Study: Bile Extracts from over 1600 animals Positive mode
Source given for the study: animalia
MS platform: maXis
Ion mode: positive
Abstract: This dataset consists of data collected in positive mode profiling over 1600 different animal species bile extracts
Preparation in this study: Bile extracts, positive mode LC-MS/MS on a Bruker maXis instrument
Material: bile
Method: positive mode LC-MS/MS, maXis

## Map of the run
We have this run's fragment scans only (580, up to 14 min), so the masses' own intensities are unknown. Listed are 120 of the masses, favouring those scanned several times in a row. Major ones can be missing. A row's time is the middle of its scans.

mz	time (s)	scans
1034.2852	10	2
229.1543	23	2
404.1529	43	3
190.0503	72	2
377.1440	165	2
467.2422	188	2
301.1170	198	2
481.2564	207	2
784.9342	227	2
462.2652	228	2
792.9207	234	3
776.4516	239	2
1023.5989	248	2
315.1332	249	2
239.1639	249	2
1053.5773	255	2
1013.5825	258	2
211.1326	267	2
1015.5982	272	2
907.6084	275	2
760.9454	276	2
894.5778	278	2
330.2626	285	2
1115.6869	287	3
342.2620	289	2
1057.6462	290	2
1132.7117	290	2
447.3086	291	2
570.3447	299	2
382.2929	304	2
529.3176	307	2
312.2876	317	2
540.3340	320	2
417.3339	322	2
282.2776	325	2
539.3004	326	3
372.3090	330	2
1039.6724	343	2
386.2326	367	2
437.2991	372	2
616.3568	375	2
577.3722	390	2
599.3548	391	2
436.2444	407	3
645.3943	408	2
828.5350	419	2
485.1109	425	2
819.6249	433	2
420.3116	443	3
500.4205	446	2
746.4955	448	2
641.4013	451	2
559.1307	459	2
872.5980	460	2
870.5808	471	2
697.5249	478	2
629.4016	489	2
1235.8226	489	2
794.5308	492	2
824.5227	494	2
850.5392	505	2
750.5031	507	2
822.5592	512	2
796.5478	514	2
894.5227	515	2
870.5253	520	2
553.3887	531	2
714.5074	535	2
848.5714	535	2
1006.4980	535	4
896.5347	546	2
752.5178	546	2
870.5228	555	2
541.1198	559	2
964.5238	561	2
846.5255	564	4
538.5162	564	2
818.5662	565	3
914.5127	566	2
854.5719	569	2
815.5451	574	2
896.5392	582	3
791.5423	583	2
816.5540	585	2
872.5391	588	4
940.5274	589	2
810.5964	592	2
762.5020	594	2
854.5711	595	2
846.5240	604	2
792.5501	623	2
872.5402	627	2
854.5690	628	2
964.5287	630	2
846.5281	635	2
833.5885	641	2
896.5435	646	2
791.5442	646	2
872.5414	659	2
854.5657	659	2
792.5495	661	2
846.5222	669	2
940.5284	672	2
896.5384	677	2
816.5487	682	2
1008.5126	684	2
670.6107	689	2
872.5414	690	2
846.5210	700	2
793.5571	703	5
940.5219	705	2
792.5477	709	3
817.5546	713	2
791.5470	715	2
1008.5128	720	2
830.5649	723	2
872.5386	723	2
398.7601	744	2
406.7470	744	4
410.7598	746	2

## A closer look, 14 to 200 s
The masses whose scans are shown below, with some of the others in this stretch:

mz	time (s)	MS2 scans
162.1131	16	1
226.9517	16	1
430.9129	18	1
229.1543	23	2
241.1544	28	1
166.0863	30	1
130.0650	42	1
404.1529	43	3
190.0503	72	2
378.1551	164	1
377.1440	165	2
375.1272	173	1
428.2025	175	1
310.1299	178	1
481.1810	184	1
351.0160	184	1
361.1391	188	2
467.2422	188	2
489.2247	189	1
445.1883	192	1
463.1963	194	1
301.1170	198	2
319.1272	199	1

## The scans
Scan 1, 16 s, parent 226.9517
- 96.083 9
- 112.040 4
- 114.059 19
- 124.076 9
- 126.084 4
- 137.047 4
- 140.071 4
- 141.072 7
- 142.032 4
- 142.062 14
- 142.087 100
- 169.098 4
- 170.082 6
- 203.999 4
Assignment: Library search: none. No formula scored well.

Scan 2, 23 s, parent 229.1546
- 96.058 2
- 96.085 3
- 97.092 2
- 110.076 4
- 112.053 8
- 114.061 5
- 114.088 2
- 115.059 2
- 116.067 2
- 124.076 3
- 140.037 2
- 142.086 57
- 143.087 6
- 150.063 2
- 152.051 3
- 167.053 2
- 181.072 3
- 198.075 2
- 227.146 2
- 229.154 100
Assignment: Best ion formula, uncertain: C11H21N2O3+. A better scan would help confirm this.
Peaks:
- 124.076 = C7H10NO+
- 142.086 = C7H12NO2+ (loss of C4H9NO)
- 229.154 = C11H21N2O3+ (precursor)

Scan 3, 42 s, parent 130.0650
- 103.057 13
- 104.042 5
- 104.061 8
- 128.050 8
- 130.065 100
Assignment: The ion is C9H8N+.

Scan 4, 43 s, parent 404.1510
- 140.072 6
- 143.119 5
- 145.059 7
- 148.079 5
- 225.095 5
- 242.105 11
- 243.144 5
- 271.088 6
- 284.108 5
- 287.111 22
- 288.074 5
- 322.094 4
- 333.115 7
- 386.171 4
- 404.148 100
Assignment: C15H27NNaO10+; most likely C15H27NO10 as [M+Na]+. No structure assigned. A better scan would help confirm this.
Peaks:
- 140.072 = C7H10NO2+
- 225.095 = C8H17O7+
- 284.108 = C11H19NNaO6+
- 404.148 = C15H27NNaO10+ (precursor)
Candidates for C15H27NO10 [M+Na]+, with the chance of each:
- CC(C)(COC1OC(CO)C(O)C(O)C1O)C(O)C(=O)NCCC(=O)O 15%
- none of these 85%

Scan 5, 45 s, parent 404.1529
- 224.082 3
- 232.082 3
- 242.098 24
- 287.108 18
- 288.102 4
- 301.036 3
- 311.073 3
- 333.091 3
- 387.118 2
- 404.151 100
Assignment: C15H27NNaO10+; most likely C15H27NO10 as [M+Na]+. No structure assigned. A better scan would help confirm this.
Peaks:
- 232.082 = C9H14NO6+
- 242.098 = C9H17NNaO5+
- 287.108 = C11H20NaO7+
- 404.151 = C15H27NNaO10+ (precursor)
Candidates for C15H27NO10 [M+Na]+, with the chance of each:
- CC(C)(COC1OC(CO)C(O)C(O)C1O)C(O)C(=O)NCCC(=O)O 15%
- none of these 85%

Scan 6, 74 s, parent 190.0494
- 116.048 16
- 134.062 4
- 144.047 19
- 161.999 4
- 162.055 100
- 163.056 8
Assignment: C10H8NO3+; most likely C10H7NO3 as [M+H]+. No structure assigned. A better scan would help confirm this.
Peaks:
- 162.055 = C9H8NO2+ (loss of CO)
Candidates for C10H7NO3 [M+H]+, with the chance of each:
- Kynurenic acid, O=C(O)c1cc(=O)c2ccccc2[nH]1 10%
- 8-hydroxy-2-quinolinecarboxylic acid, O=C(O)c1ccc2cccc(O)c2n1 3%
- none of these 87%

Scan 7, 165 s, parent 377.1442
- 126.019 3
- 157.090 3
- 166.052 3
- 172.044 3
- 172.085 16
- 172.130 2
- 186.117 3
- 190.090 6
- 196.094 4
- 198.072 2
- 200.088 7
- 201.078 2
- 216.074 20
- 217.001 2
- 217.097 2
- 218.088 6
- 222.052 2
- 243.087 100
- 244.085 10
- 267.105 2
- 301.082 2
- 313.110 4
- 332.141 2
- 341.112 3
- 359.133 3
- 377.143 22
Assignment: [M+H]+ of C17H20N4O6, probably Riboflavin, Cc1cc2nc3c(=O)[nH]c(=O)nc-3n(CC(O)C(O)C(O)CO)c2cc1C.
Peaks:
- 172.085 = C10H10N3+
- 200.088 = C4H14N3O6+
- 216.074 = C8H12N2O5+•
- 244.085 = C16H10N3+
- 377.143 = C17H21N4O6+ (precursor)
Candidates for C17H20N4O6 [M+H]+, with the chance of each:
- Riboflavin, Cc1cc2nc3c(=O)[nH]c(=O)nc-3n(CC(O)C(O)C(O)CO)c2cc1C 89%
- none of these 11%

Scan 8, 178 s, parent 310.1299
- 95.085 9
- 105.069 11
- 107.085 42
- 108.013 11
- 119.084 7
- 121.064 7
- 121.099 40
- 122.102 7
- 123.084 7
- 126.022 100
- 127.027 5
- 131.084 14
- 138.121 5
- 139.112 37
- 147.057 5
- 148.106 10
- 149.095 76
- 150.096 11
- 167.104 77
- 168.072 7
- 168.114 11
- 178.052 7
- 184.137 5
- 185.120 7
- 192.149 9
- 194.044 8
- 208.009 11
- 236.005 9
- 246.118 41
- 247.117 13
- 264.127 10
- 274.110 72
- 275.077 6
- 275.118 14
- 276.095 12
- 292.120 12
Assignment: C12H24NO6S+; most likely C12H23NO6S as [M+H]+. No structure assigned. Likely class: Fatty Acyls.
Peaks:
- 95.085 = C7H11+
- 105.069 = C8H9+
- 107.085 = C8H11+
- 119.084 = C9H11+
- 121.064 = C8H9O+
- 126.022 = C2H8NO3S+
- 131.084 = C10H11+
- 139.112 = C9H15O+
- 149.095 = C10H13O+
- 178.052 = C6H12NO3S+
- 247.117 = C11H19O6+ (loss of CH5NS)
- 264.127 = C11H22NO4S+ (loss of CH2O2)
- 274.110 = C12H20NO4S+ (loss of 2 H2O)
- 292.120 = C12H22NO5S+ (loss of H2O)

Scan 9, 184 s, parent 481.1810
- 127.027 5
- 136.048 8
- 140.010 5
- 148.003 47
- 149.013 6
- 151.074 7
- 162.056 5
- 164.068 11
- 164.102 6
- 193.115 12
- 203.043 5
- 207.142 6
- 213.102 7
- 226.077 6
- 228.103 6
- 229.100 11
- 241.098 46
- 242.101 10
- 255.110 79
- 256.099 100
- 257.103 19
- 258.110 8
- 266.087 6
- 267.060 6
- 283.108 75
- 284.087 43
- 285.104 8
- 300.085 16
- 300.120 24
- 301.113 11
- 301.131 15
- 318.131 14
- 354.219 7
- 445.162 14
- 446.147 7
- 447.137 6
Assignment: Best ion formula, uncertain: C22H29N2O10+.
Peaks:
- 203.043 = C10H7N2O3+
- 213.102 = C13H13N2O+
- 228.103 = C14H14NO2+
- 229.100 = C18H13+
- 255.110 = C12H17NO5+•
- 256.099 = C18H12N2+•
- 266.087 = C9H16NO8+
- 267.060 = C11H11N2O6+
- 283.108 = C16H15N2O3+
- 284.087 = C13H16O7+•
- 285.104 = C19H13N2O+
- 300.085 = C16H14NO5+
- 301.113 = C10H21O10+
- 301.131 = C20H17N2O+
- 445.162 = C22H25N2O8+ (loss of 2 H2O)
- 446.147 = C22H24NO9+ (loss of H2O + NH3)
- 447.137 = C21H23N2O9+

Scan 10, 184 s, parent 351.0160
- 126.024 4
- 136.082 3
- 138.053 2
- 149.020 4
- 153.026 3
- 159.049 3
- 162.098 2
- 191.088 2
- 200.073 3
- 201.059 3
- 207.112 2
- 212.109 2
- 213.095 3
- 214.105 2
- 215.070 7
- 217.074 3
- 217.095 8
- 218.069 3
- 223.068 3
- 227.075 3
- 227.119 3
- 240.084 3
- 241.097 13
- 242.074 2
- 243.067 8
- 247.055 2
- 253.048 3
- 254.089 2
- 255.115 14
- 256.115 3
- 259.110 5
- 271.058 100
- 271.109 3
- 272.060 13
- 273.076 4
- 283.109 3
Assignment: C15H11O8S+; most likely C15H10O8S as [M+H]+. No structure assigned.
Peaks:
- 215.070 = C13H11O3+
- 271.058 = C15H11O5+ (loss of SO3)

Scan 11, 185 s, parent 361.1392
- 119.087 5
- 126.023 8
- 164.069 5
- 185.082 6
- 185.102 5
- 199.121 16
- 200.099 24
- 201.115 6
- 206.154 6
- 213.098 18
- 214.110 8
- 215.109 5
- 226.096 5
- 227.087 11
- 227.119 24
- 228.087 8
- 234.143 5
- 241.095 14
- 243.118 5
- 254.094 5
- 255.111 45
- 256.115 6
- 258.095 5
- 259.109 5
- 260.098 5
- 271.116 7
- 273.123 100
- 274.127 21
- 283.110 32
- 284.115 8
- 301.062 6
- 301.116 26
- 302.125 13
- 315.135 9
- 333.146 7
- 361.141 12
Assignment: C18H21N2O6+; most likely C18H20N2O6 as [M+H]+. No structure assigned.
Peaks:
- 164.069 = C9H10NO2+
- 199.121 = C13H15N2+
- 213.098 = C10H15NO4+•
- 228.087 = C10H14NO5+
- 241.095 = C14H13N2O2+
- 255.111 = C15H15N2O2+
- 258.095 = C11H16NO6+
- 273.123 = C15H17N2O3+ (loss of C3H4O3)
- 301.116 = C16H17N2O4+ (loss of C2H4O2)
- 302.125 = C16H18N2O4+•
- 315.135 = C17H19N2O4+ (loss of CH2O2)
- 333.146 = C17H21N2O5+ (loss of CO)
- 361.141 = C18H21N2O6+ (precursor)

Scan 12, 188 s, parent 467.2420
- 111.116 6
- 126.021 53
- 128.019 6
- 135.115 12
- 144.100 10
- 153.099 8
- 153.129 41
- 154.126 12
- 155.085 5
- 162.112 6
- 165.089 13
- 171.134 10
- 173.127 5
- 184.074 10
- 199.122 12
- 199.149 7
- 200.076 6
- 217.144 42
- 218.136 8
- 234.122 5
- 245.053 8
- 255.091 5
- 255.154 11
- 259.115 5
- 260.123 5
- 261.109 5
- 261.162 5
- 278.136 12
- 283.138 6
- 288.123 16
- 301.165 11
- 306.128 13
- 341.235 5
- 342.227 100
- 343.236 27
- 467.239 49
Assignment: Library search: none. No formula scored well. Small ions: 155.085 C12H11+, 111.116 C8H15+.

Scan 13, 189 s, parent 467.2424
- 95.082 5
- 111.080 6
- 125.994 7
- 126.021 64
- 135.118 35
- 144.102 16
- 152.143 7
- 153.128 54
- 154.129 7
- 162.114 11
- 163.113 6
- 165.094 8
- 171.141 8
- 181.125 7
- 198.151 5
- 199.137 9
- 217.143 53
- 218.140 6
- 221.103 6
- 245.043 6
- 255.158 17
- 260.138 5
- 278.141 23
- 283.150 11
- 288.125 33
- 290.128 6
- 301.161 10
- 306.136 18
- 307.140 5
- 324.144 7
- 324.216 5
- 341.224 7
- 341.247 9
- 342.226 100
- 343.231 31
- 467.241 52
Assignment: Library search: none. No formula scored well. Small ions: 153.128 C10H17O+, 152.143 C10H18N+, 135.118 C10H15+.

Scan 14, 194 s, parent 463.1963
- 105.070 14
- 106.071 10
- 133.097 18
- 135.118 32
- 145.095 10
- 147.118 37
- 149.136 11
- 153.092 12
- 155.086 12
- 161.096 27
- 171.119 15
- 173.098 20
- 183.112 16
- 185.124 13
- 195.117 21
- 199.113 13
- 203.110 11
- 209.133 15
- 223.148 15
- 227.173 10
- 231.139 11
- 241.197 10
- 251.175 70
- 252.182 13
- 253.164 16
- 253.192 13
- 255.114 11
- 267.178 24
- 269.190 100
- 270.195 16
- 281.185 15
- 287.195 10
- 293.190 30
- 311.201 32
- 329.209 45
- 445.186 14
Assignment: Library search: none. No formula scored well. Neutral losses: H2O to 445.186. Small ions: 155.086 C12H11+, 105.070 C8H9+.

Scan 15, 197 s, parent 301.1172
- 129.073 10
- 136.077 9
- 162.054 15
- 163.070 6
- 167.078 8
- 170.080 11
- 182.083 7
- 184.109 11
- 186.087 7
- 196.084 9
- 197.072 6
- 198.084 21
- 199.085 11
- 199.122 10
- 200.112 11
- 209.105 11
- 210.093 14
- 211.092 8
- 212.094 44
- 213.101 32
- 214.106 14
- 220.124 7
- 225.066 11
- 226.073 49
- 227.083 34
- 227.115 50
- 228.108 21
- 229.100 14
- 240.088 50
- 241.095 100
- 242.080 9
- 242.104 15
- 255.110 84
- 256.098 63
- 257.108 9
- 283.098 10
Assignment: C16H17N2O4+; most likely C16H16N2O4 as [M+H]+. No structure assigned.
Peaks:
- 162.054 = C9H8NO2+
- 170.080 = C8H12NO3+
- 197.072 = C12H9N2O+
- 199.085 = C12H11N2O+
- 199.122 = C13H15N2+
- 209.105 = C14H13N2+ (loss of C2H4O4)
- 212.094 = C13H12N2O+•
- 213.101 = C13H13N2O+ (loss of C3H4O3)
- 225.066 = C13H9N2O2+ (loss of C3H8O2)
- 226.073 = C13H10N2O2+•
- 240.088 = C14H12N2O2+•
- 242.080 = C14H12NO3+ (loss of C2H5NO)
- 242.104 = C14H14N2O2+•
- 255.110 = C15H15N2O2+ (loss of CH2O2)
- 256.098 = C15H14NO3+ (loss of CH3NO)
Candidates, with the chance of each:
- C=CC1=C(C)C(=CC2=NC(=O)C(CCC(=O)O)=C2C)NC1=O as [M+H]+ 8%
- CCc1cc(=O)n(C)c2c1C(=O)C1=C(NC(O)C=C1C)C2=O as [M+H]+ 5%
- C=CC1=C(C)C(=O)NC1(O)C=C1NC(=O)C(CCC(=O)O)=C1C as [M+H-H2O]+ 4%
- CCN1C2=C(C(=O)c3c(C)cc(=O)[nH]c3C2=O)C(C)=CC1O as [M+H]+ 3%
- none of these 80%

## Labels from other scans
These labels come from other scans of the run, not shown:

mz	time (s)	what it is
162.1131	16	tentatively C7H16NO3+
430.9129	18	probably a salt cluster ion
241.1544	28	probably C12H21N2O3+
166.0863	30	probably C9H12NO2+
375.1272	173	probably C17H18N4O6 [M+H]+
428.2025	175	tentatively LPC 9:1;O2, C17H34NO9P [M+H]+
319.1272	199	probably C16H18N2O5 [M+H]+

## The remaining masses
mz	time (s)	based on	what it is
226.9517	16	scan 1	not assigned
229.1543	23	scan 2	tentatively C11H21N2O3+
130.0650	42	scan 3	probably C9H8N+
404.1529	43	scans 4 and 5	probably C15H27NO10 [M+Na]+
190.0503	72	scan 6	probably C10H7NO3 [M+H]+
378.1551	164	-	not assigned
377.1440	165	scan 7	likely Riboflavin, C17H20N4O6 [M+H]+
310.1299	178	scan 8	probably C12H23NO6S [M+H]+
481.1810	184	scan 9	tentatively C22H29N2O10+
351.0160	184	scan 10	probably C15H10O8S [M+H]+
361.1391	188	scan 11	probably C18H20N2O6 [M+H]+
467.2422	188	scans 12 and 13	not assigned
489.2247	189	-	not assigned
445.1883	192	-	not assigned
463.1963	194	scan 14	not assigned
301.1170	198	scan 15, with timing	probably [M+H-H2O]+ of the molecule that gives 319.1272 (C16H18N2O5)

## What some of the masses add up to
- At 199 s, 2 masses probably come from one molecule, C16H18N2O5: 319.1272 [M+H]+ and 301.1170 [M+H-H2O]+.